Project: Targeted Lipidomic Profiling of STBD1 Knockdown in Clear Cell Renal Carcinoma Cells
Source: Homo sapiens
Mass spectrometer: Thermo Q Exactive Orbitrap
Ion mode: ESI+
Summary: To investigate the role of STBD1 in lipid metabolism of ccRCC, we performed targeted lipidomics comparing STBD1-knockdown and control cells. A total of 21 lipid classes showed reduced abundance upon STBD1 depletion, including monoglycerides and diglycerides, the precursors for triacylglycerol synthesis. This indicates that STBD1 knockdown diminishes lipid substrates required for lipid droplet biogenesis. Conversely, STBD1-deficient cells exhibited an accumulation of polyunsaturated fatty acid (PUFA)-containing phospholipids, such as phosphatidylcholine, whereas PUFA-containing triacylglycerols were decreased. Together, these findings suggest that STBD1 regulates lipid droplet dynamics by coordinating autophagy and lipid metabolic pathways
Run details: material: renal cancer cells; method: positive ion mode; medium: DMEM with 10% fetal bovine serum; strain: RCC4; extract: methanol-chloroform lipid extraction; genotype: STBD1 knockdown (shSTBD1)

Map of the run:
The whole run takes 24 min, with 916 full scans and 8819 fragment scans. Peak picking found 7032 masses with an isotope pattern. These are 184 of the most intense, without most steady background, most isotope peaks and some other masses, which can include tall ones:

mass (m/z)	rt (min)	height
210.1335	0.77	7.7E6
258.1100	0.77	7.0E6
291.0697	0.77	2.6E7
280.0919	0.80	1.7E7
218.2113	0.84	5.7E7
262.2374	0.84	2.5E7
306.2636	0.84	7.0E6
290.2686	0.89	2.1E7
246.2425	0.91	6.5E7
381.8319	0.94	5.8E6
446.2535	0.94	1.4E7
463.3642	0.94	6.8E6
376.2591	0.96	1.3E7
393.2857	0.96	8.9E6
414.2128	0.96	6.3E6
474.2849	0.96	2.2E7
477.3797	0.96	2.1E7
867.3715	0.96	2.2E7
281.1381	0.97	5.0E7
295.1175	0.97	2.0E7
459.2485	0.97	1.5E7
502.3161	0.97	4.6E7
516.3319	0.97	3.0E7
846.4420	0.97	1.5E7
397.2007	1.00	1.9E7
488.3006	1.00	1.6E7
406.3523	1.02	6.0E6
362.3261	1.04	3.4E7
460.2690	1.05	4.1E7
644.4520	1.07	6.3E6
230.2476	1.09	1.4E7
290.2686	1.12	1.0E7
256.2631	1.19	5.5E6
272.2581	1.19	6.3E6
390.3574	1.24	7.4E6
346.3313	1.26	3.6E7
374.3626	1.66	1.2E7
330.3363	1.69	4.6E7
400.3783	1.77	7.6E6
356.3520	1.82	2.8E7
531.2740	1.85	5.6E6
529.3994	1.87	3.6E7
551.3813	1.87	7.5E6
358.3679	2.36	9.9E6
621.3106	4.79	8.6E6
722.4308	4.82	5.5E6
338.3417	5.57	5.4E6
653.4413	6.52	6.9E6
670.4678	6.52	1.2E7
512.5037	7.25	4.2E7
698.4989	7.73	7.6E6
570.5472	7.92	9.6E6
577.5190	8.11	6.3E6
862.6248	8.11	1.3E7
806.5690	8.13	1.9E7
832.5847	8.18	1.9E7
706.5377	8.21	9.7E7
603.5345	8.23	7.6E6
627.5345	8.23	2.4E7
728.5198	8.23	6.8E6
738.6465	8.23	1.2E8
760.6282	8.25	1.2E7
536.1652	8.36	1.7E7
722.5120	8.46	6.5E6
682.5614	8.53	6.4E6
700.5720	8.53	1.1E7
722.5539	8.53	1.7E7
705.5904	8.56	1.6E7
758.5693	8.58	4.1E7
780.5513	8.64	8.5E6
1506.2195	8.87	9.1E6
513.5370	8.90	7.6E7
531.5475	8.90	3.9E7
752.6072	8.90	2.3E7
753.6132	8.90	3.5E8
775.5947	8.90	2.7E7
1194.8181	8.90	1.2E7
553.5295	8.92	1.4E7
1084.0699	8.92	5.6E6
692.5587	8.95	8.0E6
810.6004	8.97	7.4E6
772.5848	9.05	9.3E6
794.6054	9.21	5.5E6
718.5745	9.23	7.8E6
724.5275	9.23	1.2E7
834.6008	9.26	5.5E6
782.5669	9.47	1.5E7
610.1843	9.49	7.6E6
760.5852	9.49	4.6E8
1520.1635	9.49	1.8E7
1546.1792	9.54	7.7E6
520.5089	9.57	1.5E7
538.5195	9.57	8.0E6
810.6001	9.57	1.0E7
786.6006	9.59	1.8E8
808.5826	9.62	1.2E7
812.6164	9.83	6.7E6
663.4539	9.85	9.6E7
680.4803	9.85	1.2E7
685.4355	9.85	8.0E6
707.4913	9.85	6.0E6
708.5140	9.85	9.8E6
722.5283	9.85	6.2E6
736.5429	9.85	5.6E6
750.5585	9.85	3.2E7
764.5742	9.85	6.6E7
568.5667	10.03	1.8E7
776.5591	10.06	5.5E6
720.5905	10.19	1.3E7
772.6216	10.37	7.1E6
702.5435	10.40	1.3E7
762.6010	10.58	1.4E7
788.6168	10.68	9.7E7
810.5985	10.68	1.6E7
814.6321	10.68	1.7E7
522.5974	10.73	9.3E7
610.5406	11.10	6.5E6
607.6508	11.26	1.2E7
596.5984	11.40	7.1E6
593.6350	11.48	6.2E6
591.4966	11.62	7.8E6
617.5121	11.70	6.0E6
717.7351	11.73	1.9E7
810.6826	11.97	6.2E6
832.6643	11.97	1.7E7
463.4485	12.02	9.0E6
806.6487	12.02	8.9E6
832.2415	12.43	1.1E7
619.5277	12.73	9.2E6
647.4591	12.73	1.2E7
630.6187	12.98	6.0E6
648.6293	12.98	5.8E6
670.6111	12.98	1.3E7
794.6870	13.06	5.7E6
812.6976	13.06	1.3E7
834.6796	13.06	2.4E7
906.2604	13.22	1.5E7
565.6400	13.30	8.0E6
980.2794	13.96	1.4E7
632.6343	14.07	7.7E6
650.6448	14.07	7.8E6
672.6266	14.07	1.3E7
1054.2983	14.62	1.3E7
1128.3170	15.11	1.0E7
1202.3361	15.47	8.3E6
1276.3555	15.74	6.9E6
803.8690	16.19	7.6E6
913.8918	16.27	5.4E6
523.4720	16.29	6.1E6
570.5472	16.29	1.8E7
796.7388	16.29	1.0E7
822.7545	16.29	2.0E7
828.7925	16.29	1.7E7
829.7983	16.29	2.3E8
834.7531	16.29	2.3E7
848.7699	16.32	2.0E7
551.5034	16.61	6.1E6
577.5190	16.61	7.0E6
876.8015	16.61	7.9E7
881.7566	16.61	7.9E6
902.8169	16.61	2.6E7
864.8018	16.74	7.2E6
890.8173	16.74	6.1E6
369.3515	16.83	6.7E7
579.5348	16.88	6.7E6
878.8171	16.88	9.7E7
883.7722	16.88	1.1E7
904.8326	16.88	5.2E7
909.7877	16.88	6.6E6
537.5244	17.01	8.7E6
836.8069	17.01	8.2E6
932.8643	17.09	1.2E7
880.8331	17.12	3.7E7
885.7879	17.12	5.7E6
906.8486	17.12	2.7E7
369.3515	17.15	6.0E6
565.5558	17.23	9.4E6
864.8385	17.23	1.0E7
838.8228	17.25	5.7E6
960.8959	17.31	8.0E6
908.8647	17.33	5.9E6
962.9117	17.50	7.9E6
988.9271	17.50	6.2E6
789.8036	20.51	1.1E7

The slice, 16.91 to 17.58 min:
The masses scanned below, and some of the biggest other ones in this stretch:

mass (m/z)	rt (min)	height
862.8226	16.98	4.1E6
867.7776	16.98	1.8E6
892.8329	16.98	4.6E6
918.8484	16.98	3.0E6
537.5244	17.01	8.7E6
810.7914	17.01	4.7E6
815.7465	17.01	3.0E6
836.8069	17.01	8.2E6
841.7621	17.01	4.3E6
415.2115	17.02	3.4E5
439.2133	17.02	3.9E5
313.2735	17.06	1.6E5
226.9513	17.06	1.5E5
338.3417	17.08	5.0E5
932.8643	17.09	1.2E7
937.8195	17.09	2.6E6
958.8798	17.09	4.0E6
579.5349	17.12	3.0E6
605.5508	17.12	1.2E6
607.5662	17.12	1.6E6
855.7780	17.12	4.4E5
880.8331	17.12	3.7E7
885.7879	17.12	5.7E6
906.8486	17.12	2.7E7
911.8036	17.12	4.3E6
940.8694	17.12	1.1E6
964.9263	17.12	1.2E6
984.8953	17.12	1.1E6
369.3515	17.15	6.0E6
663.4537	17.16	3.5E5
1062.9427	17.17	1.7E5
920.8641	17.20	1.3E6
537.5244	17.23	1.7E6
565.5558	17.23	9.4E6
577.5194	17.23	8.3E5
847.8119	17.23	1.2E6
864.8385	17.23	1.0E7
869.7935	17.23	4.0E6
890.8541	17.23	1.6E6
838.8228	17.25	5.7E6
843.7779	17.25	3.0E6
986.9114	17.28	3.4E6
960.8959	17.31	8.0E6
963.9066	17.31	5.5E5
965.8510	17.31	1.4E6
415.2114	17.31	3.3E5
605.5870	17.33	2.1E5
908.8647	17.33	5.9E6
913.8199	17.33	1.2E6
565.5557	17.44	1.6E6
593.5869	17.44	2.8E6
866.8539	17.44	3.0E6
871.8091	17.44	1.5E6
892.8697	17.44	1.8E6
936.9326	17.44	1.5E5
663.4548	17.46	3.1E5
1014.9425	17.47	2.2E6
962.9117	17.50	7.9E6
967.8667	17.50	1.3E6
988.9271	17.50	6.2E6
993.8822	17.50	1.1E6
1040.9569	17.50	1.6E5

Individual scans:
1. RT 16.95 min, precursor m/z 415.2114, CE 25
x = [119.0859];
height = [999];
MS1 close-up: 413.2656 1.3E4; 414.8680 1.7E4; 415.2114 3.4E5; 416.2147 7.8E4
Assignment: Composition C24H31O6+; not identified further. Estimated probability 0.92.
Possible structures for C24H32O7 [M+H-H2O]+ (probability):
- Schizandrin, COc1cc2c(c(OC)c1OC)-c1c(cc(OC)c(OC)c1OC)CC(C)(O)C(C)C2: 27%
- other: 73%
Peaks:
- 119.0859 C9H11+

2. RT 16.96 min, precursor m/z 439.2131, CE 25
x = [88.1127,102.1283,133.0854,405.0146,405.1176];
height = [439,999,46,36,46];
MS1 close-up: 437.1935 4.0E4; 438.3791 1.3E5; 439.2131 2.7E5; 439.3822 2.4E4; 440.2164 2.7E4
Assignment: Tentative formulas, best first: C27H27N4O2+ 0.57. The first would be C27H26N4O2 as [M+H]+. Under C27H27N4O2+: fragments: 102.1283 C6H16N+, 88.1127 C5H14N+. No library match.

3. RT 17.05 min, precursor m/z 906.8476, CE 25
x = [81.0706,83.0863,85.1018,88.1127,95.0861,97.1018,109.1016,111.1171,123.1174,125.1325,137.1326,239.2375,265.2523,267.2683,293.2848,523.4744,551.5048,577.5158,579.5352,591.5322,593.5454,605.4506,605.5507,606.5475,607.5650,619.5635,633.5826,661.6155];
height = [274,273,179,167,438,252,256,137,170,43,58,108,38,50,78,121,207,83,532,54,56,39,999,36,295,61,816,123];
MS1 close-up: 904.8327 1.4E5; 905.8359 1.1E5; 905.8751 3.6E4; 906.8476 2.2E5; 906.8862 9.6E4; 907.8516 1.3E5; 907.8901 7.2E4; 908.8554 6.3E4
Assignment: Composition C57H112NO6+; not identified further. Estimated probability 1.00. Class: Glycerolipids.
Peaks:
- 661.6155 C43H81O4+
- 633.5826 C41H77O4+
- 551.5048 C35H67O4+
- 523.4744 C33H63O4+
- 293.2848 C20H37O+
- 239.2375 C16H31O+
- 137.1326 C10H17+
- 125.1325 C9H17+
- 123.1174 C9H15+
- 111.1171 C8H15+
- 109.1016 C8H13+
- 97.1018 C7H13+
- 95.0861 C7H11+
- 85.1018 C6H13+
- 83.0863 C6H11+
- 81.0706 C6H9+

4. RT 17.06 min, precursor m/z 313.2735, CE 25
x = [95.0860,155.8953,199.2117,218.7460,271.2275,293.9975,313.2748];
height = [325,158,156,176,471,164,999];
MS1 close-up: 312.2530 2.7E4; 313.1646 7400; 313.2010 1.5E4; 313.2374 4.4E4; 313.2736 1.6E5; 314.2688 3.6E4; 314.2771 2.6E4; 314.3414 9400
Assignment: Composition C19H37O3+; not identified further. Possibly formed in the source. Estimated probability 0.93.
Peaks:
- 313.2748 C19H37O3+ precursor
- 271.2275 C16H31O3+ (loss of C3H6)
- 95.0860 C7H11+

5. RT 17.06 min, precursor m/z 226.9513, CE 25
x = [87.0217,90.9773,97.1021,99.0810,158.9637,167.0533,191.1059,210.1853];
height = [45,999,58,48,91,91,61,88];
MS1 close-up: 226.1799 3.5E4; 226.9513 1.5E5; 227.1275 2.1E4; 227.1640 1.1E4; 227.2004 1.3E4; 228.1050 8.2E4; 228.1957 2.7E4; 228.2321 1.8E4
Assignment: Reads as salt cluster ion. Estimated probability 0.97.

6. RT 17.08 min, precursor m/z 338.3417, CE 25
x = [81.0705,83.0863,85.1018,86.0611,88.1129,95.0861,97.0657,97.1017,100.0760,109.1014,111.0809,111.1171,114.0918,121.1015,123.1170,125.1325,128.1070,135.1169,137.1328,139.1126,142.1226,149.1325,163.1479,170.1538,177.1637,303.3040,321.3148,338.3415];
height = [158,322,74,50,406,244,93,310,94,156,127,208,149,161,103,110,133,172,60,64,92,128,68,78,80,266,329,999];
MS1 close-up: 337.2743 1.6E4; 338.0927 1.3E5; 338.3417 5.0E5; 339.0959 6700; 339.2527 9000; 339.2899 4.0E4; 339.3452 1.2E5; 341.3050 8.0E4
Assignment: Ion C22H44NO+, likely [M+H]+ of C22H43NO; structure open. Estimated probability 0.95. Class: Fatty Acyls.
Peaks:
- 338.3415 C22H44NO+ precursor
- 177.1637 C13H21+
- 170.1538 C10H20NO+
- 149.1325 C11H17+
- 142.1226 C8H16NO+
- 139.1126 C9H15O+
- 137.1328 C10H17+
- 135.1169 C10H15+
- 128.1070 C7H14NO+
- 125.1325 C9H17+
- 123.1170 C9H15+
- 121.1015 C9H13+
- 114.0918 C6H12NO+
- 111.1171 C8H15+
- 111.0809 C7H11O+
- 109.1014 C8H13+
- 100.0760 C5H10NO+
- 97.1017 C7H13+
- 97.0657 C6H9O+
- 95.0861 C7H11+
- 88.1129 C5H14N+
- 86.0611 C4H8NO+
- 85.1018 C6H13+
- 83.0863 C6H11+
- 81.0705 C6H9+

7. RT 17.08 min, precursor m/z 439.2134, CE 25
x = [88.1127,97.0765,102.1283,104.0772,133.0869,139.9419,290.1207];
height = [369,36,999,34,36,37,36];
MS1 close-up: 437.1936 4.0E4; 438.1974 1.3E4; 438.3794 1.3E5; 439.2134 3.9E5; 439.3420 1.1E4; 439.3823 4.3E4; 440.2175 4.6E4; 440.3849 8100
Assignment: Fragments with one fitting formula: 102.1283 C6H16N+, 88.1127 C5H14N+. No formula scored well. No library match.

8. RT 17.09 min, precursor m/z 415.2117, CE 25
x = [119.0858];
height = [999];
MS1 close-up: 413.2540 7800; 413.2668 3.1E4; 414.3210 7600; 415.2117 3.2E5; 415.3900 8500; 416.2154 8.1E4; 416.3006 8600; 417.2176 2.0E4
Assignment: Ion formula probably C24H31O6+. Estimated probability 0.86.
Possible structures (probability):
- Schizandrin, COc1cc2c(c(OC)c1OC)-c1c(cc(OC)c(OC)c1OC)CC(C)(O)C(C)C2 as [M+H-H2O]+: 30%
- CCc1ccc(C2OC3COC(c4ccc(CC)cc4)OC3C(C(O)CO)O2)cc1 as [M+H]+: 4%
- Dimethyldibenzylidene sorbitol, Cc1ccc(C2OC3COC(c4ccc(C)c(C)c4)OC3C(C(O)CO)O2)cc1C as [M+H]+: 3%
- other: 63%
Peaks:
- 119.0858 C9H11+

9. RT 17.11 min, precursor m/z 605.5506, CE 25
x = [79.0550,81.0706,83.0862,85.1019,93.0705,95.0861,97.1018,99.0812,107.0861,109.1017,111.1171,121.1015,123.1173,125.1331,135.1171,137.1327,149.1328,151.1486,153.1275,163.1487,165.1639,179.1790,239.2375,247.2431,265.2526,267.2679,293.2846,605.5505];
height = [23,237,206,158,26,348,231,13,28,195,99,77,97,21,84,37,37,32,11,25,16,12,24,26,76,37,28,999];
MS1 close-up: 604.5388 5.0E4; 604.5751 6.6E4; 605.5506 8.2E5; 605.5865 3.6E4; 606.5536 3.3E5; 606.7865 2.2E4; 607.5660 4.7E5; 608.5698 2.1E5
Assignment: Composition C39H73O4+; not identified further. Estimated probability 1.00. Class: Glycerolipids.
Peaks:
- 605.5505 C39H73O4+ precursor
- 293.2846 C20H37O+
- 247.2431 C18H31+
- 239.2375 C16H31O+
- 165.1639 C12H21+
- 163.1487 C12H19+
- 151.1486 C11H19+
- 149.1328 C11H17+
- 137.1327 C10H17+
- 135.1171 C10H15+
- 125.1331 C9H17+
- 123.1173 C9H15+
- 121.1015 C9H13+
- 111.1171 C8H15+
- 109.1017 C8H13+
- 107.0861 C8H11+
- 97.1018 C7H13+
- 95.0861 C7H11+
- 93.0705 C7H9+
- 85.1019 C6H13+
- 83.0862 C6H11+
- 81.0706 C6H9+
- 79.0550 C6H7+

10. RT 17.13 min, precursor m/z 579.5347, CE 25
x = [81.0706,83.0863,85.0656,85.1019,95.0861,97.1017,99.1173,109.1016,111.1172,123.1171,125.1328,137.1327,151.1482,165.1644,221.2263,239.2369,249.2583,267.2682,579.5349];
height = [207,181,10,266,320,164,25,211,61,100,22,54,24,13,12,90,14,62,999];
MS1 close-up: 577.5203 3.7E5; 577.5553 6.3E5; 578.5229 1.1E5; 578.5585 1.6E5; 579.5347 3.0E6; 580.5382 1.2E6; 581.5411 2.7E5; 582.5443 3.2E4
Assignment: Composition C37H71O4+; not identified further. Estimated probability 0.99. Class: Glycerolipids.
Peaks:
- 579.5349 C37H71O4+ precursor
- 249.2583 C18H33+
- 151.1482 C11H19+
- 137.1327 C10H17+
- 125.1328 C9H17+
- 123.1171 C9H15+
- 111.1172 C8H15+
- 109.1016 C8H13+
- 99.1173 C7H15+
- 97.1017 C7H13+
- 95.0861 C7H11+
- 85.1019 C6H13+
- 83.0863 C6H11+
- 81.0706 C6H9+

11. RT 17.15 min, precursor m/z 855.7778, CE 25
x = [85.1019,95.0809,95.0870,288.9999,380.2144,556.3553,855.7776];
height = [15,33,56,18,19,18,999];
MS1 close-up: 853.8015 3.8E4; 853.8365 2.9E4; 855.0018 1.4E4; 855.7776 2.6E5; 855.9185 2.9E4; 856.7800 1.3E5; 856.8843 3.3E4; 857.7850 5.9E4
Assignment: Composition C54H104NaO5+; not identified further. Another ion of the same compound would help confirm this.

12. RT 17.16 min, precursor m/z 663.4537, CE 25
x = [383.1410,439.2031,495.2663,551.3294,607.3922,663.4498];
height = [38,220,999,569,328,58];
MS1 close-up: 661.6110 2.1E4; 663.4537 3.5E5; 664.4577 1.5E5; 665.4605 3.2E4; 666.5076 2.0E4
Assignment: Tris(2,4-di-tert-butylphenyl)phosphate, C42H63O4P, [M+H]+, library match (level 2). SMILES CC(C)(C)c1ccc(OP(=O)(Oc2ccc(C(C)(C)C)cc2C(C)(C)C)Oc2ccc(C(C)(C)C)cc2C(C)(C)C)c(C(C)(C)C)c1. Class: Organic acids and derivatives / Organic phosphoric acids and derivatives.
Peaks:
- 663.4498 C42H64O4P+ precursor
- 607.3922 C38H56O4P+ (loss of C4H8)
- 551.3294 C34H48O4P+

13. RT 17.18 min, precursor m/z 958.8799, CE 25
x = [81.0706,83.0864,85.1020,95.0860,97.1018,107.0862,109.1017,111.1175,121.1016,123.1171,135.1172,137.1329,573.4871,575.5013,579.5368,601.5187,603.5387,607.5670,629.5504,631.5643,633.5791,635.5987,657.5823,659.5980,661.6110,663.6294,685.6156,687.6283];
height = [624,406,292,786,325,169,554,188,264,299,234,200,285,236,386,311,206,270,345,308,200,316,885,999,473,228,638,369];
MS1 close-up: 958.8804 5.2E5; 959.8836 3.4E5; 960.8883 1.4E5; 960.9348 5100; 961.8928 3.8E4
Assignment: [M+NH4]+ of TG 58:3, C61H112O6 (rule-based lipid annotation).
Peaks:
- 685.6156 C45H81O4+
- 635.5987 C41H79O4+
- 607.5670 C39H75O4+
- 603.5387 C39H71O4+
- 579.5368 C37H71O4+
- 137.1329 C10H17+
- 135.1172 C10H15+
- 123.1171 C9H15+
- 121.1016 C9H13+
- 111.1175 C8H15+
- 109.1017 C8H13+
- 107.0862 C8H11+
- 97.1018 C7H13+
- 95.0860 C7H11+
- 85.1020 C6H13+
- 83.0864 C6H11+
- 81.0706 C6H9+

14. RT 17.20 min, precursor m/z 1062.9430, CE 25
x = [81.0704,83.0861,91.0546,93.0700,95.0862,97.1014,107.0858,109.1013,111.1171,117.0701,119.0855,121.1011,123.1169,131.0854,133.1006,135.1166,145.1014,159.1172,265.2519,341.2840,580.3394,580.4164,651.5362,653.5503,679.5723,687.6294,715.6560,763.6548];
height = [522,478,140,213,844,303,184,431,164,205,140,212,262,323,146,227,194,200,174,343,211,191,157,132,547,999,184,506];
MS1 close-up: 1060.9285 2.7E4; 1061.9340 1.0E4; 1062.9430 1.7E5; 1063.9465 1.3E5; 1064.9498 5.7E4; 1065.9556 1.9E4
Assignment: Composition C69H124NO6+; not identified further. Estimated probability 0.98. Class: Glycerolipids.
Peaks:
- 651.5362 C43H71O4+
- 159.1172 C12H15+
- 145.1014 C11H13+
- 135.1166 C10H15+
- 131.0854 C10H11+
- 123.1169 C9H15+
- 121.1011 C9H13+
- 119.0855 C9H11+
- 117.0701 C9H9+
- 111.1171 C8H15+
- 109.1013 C8H13+
- 107.0858 C8H11+
- 97.1014 C7H13+
- 95.0862 C7H11+
- 93.0700 C7H9+
- 91.0546 C7H7+
- 83.0861 C6H11+
- 81.0704 C6H9+

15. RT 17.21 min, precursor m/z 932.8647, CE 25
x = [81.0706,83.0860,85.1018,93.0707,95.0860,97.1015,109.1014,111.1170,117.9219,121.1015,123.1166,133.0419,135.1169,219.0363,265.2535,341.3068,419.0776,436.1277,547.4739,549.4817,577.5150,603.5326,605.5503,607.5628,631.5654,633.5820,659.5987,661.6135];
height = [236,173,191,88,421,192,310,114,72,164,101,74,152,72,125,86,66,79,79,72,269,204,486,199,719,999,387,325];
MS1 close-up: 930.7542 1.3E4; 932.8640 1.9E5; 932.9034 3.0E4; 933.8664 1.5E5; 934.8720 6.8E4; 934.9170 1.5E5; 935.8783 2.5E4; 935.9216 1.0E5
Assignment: Lipid: TG 56:2 (C59H110O6, [M+NH4]+).
Peaks:
- 659.5987 C43H79O4+
- 547.4739 C35H63O4+
- 341.3068 C21H41O3+
- 265.2535 C18H33O+
- 135.1169 C10H15+
- 123.1166 C9H15+
- 121.1015 C9H13+
- 111.1170 C8H15+
- 109.1014 C8H13+
- 97.1015 C7H13+
- 95.0860 C7H11+
- 93.0707 C7H9+
- 85.1018 C6H13+
- 83.0860 C6H11+
- 81.0706 C6H9+

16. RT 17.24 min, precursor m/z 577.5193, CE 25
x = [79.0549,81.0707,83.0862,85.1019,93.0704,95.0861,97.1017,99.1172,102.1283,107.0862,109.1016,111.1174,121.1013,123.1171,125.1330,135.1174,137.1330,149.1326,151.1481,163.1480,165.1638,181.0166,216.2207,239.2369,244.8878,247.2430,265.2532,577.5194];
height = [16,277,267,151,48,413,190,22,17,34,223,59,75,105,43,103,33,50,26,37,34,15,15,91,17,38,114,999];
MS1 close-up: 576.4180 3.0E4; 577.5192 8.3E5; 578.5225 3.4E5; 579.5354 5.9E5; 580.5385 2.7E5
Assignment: Composition C37H69O4+; not identified further. Estimated probability 1.00. Class: Glycerolipids.
Peaks:
- 577.5194 C37H69O4+ precursor
- 265.2532 C18H33O+
- 247.2430 C18H31+
- 165.1638 C12H21+
- 163.1480 C12H19+
- 151.1481 C11H19+
- 149.1326 C11H17+
- 137.1330 C10H17+
- 135.1174 C10H15+
- 125.1330 C9H17+
- 123.1171 C9H15+
- 121.1013 C9H13+
- 111.1174 C8H15+
- 109.1016 C8H13+
- 107.0862 C8H11+
- 99.1172 C7H15+
- 97.1017 C7H13+
- 95.0861 C7H11+
- 93.0704 C7H9+
- 85.1019 C6H13+
- 83.0862 C6H11+
- 81.0707 C6H9+

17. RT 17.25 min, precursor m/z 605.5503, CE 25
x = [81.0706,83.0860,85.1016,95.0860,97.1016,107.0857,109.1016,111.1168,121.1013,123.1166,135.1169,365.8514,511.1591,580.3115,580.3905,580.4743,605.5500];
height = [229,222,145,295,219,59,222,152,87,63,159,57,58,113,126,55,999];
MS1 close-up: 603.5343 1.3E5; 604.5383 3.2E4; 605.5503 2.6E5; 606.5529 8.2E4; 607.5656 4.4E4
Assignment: Ion formula probably C39H73O4+.
Peaks:
- 605.5500 C39H73O4+ precursor
- 135.1169 C10H15+
- 123.1166 C9H15+
- 121.1013 C9H13+
- 111.1168 C8H15+
- 109.1016 C8H13+
- 107.0857 C8H11+
- 97.1016 C7H13+
- 95.0860 C7H11+
- 85.1016 C6H13+
- 83.0860 C6H11+
- 81.0706 C6H9+

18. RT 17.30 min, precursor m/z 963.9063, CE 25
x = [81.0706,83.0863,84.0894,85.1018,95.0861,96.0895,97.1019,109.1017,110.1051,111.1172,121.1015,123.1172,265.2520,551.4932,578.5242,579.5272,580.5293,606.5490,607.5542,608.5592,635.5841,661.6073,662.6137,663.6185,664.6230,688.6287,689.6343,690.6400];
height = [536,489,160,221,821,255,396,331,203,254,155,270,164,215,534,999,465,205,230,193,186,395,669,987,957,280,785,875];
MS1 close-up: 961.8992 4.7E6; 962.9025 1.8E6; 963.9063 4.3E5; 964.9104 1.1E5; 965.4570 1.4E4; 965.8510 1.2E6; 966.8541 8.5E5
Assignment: Composition C60H119N2O6+; not identified further. Another ion of the same compound would help confirm this.

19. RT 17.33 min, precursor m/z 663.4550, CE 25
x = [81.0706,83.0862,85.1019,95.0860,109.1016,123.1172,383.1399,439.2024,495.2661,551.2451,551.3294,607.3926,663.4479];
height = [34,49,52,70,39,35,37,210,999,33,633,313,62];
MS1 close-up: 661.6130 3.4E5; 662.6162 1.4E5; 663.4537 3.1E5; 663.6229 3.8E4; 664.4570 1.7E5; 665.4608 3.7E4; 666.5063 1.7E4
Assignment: Level 2: Tris(2,4-di-tert-butylphenyl)phosphate | C42H63O4P | [M+H]+ | CC(C)(C)c1ccc(OP(=O)(Oc2ccc(C(C)(C)C)cc2C(C)(C)C)Oc2ccc(C(C)(C)C)cc2C(C)(C)C)c(C(C)(C)C)c1. (Organic acids and derivatives / Organic phosphoric acids and derivatives).
Peaks:
- 607.3926 C38H56O4P+ (loss of C4H8)
- 551.3294 C34H48O4P+

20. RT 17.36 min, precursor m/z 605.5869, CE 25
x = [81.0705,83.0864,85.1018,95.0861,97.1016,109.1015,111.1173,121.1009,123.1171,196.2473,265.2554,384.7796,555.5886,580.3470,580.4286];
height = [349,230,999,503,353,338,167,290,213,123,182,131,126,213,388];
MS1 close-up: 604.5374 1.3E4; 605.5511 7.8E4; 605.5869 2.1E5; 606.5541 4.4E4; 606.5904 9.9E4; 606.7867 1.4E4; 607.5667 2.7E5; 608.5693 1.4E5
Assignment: Fragments with one fitting formula: 123.1171 C9H15+, 111.1173 C8H15+, 109.1015 C8H13+, 97.1016 C7H13+, 95.0861 C7H11+, 85.1018 C6H13+, 83.0864 C6H11+, 81.0705 C6H9+. No formula scored well. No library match.

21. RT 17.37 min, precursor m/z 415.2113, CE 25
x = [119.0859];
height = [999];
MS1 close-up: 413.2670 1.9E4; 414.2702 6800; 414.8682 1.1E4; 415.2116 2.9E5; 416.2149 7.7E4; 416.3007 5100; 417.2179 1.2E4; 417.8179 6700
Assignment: Composition C24H31O6+; not identified further. Estimated probability 0.92.
Possible structures for C24H32O7 [M+H-H2O]+ (probability):
- Schizandrin, COc1cc2c(c(OC)c1OC)-c1c(cc(OC)c(OC)c1OC)CC(C)(O)C(C)C2: 27%
- other: 73%
Peaks:
- 119.0859 C9H11+

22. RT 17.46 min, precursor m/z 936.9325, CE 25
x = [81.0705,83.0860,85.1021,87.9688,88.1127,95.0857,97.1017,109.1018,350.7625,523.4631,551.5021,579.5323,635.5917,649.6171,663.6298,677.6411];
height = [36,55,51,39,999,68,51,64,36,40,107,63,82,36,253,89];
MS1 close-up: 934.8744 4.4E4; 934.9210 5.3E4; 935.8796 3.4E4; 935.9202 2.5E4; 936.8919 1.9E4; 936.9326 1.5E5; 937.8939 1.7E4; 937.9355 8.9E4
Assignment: Fragments with one fitting formula: 109.1018 C8H13+, 97.1017 C7H13+, 95.0857 C7H11+, 88.1127 C5H14N+, 85.1021 C6H13+, 83.0860 C6H11+. No formula scored well. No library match.

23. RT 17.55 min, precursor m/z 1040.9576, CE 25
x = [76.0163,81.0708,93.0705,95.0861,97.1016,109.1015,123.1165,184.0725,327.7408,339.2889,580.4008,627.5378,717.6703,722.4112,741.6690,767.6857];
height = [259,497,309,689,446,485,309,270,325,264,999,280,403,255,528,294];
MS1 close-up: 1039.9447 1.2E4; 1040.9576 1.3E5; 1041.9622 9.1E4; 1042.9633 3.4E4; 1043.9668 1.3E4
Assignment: Composition C67H126NO6+; not identified further. Estimated probability 1.00. Class: Glycerolipids.
Peaks:
- 741.6690 C48H87NO4+•
- 627.5378 C41H71O4+
- 123.1165 C9H15+
- 109.1015 C8H13+
- 97.1016 C7H13+
- 95.0861 C7H11+
- 93.0705 C7H9+
- 81.0708 C6H9+

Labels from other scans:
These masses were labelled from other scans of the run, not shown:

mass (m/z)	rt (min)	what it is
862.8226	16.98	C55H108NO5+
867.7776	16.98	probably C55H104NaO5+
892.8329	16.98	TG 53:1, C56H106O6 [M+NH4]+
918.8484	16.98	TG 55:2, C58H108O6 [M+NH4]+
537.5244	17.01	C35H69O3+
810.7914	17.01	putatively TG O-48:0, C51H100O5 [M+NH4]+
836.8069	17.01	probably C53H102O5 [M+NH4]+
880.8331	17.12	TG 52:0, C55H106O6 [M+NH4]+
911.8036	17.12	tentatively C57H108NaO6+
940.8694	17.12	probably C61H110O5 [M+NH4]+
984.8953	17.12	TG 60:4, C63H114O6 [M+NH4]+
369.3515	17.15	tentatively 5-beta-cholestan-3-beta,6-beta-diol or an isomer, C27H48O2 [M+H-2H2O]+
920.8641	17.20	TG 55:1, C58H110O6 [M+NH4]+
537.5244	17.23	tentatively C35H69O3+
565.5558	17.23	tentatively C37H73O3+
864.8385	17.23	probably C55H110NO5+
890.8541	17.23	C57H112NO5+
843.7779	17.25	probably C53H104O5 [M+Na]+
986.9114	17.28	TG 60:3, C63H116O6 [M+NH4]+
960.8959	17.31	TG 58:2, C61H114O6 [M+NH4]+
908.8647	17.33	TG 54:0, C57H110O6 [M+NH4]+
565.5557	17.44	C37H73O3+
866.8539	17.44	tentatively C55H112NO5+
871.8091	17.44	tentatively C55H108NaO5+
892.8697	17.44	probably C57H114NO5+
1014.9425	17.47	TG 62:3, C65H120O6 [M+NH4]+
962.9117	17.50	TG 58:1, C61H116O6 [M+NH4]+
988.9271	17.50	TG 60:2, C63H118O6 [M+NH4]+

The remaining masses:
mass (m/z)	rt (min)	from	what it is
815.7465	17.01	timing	probably [M+Na]+ of the molecule that gives 810.7914 (putatively TG O-48:0)
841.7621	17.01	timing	probably [M+Na]+ of the molecule that gives 836.8069 (C53H102O5)
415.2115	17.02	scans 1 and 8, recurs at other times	C24H31O6+ (perhaps background, or a peak's tail)
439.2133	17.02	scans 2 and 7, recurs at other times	unassigned (perhaps background, or a peak's tail)
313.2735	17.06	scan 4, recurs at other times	C19H37O3+ (perhaps background, or a peak's tail)
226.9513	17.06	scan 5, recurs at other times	probably a salt cluster ion (perhaps background, or a peak's tail)
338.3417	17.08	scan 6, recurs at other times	probably C22H43NO [M+H]+ (perhaps background, or a peak's tail)
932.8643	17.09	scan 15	TG 56:2, C59H110O6 [M+NH4]+
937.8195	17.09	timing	probably [M+Na]+ of the molecule that gives 932.8643 (TG 56:2)
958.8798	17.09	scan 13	TG 58:3, C61H112O6 [M+NH4]+
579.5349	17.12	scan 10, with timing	C37H71O4+, probably an in-source fragment of the molecule that gives 958.8798 (TG 58:3)
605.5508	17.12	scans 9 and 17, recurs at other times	C39H73O4+ (perhaps background, or a peak's tail)
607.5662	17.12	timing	probably an in-source fragment of the molecule that gives 958.8798 (TG 58:3)
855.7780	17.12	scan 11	probably C54H104NaO5+
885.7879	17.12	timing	probably [M+Na]+ of the molecule that gives 880.8331 (TG 52:0)
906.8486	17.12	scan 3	C57H112NO6+
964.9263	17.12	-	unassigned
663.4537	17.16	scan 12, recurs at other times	putatively Tris(2,4-di-tert-butylphenyl)phosphate, C42H63O4P [M+H]+, usually a lab contaminant (perhaps background, or a peak's tail)
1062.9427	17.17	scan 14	C69H124NO6+
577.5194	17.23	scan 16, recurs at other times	C37H69O4+ (perhaps background, or a peak's tail)
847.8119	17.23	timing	probably [M+H]+ of the molecule that gives 864.8385 (C55H106O5)
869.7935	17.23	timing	probably [M+Na]+ of the molecule that gives 864.8385 (C55H106O5)
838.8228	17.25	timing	probably [M+NH4]+ of the molecule that gives 843.7779 (C53H104O5)
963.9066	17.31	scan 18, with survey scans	probably an isotope peak of 960.8959, and not the ion that its scan alone suggests
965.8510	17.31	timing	probably [M+Na]+ of the molecule that gives 960.8959 (TG 58:2)
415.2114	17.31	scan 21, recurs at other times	C24H31O6+ (perhaps background, or a peak's tail)
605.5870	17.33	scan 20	unassigned
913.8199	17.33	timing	probably [M+Na]+ of the molecule that gives 908.8647 (TG 54:0)
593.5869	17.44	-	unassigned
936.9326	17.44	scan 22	unassigned
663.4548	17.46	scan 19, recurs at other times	putatively Tris(2,4-di-tert-butylphenyl)phosphate, C42H63O4P [M+H]+, usually a lab contaminant (perhaps background, or a peak's tail)
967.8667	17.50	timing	probably [M+Na]+ of the molecule that gives 962.9117 (TG 58:1)
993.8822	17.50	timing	probably [M+Na]+ of the molecule that gives 988.9271 (TG 60:2)
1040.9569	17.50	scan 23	C67H126NO6+

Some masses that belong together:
- At 17.01 min, 2 masses probably come from one molecule, putatively TG O-48:0 (C51H100O5): 810.7914 [M+NH4]+ and 815.7465 [M+Na]+.
- At 17.01 min, 2 masses probably come from one molecule, C53H102O5: 836.8069 [M+NH4]+ and 841.7621 [M+Na]+.
- At 17.09 min, 2 masses probably come from one molecule, TG 56:2 (C59H110O6): 932.8643 [M+NH4]+ and 937.8195 [M+Na]+.
- At 17.09 min, 3 masses probably come from one molecule, TG 58:3 (C61H112O6): 958.8798 [M+NH4]+, 579.5349 fragment and 607.5662 fragment.
- At 17.12 min, 2 masses probably come from one molecule, TG 52:0 (C55H106O6): 880.8331 [M+NH4]+ and 885.7879 [M+Na]+.
- At 17.23 min, 3 masses probably come from one molecule, C55H106O5: 864.8385 [M+NH4]+, 847.8119 [M+H]+ and 869.7935 [M+Na]+.
- At 17.25 min, 2 masses probably come from one molecule, C53H104O5: 843.7779 [M+Na]+ and 838.8228 [M+NH4]+.
- At 17.31 min, 2 masses probably come from one molecule, TG 58:2 (C61H114O6): 960.8959 [M+NH4]+ and 965.8510 [M+Na]+.
- At 17.33 min, 2 masses probably come from one molecule, TG 54:0 (C57H110O6): 908.8647 [M+NH4]+ and 913.8199 [M+Na]+.
- At 17.50 min, 2 masses probably come from one molecule, TG 58:1 (C61H116O6): 962.9117 [M+NH4]+ and 967.8667 [M+Na]+.
- At 17.50 min, 2 masses probably come from one molecule, TG 60:2 (C63H118O6): 988.9271 [M+NH4]+ and 993.8822 [M+Na]+.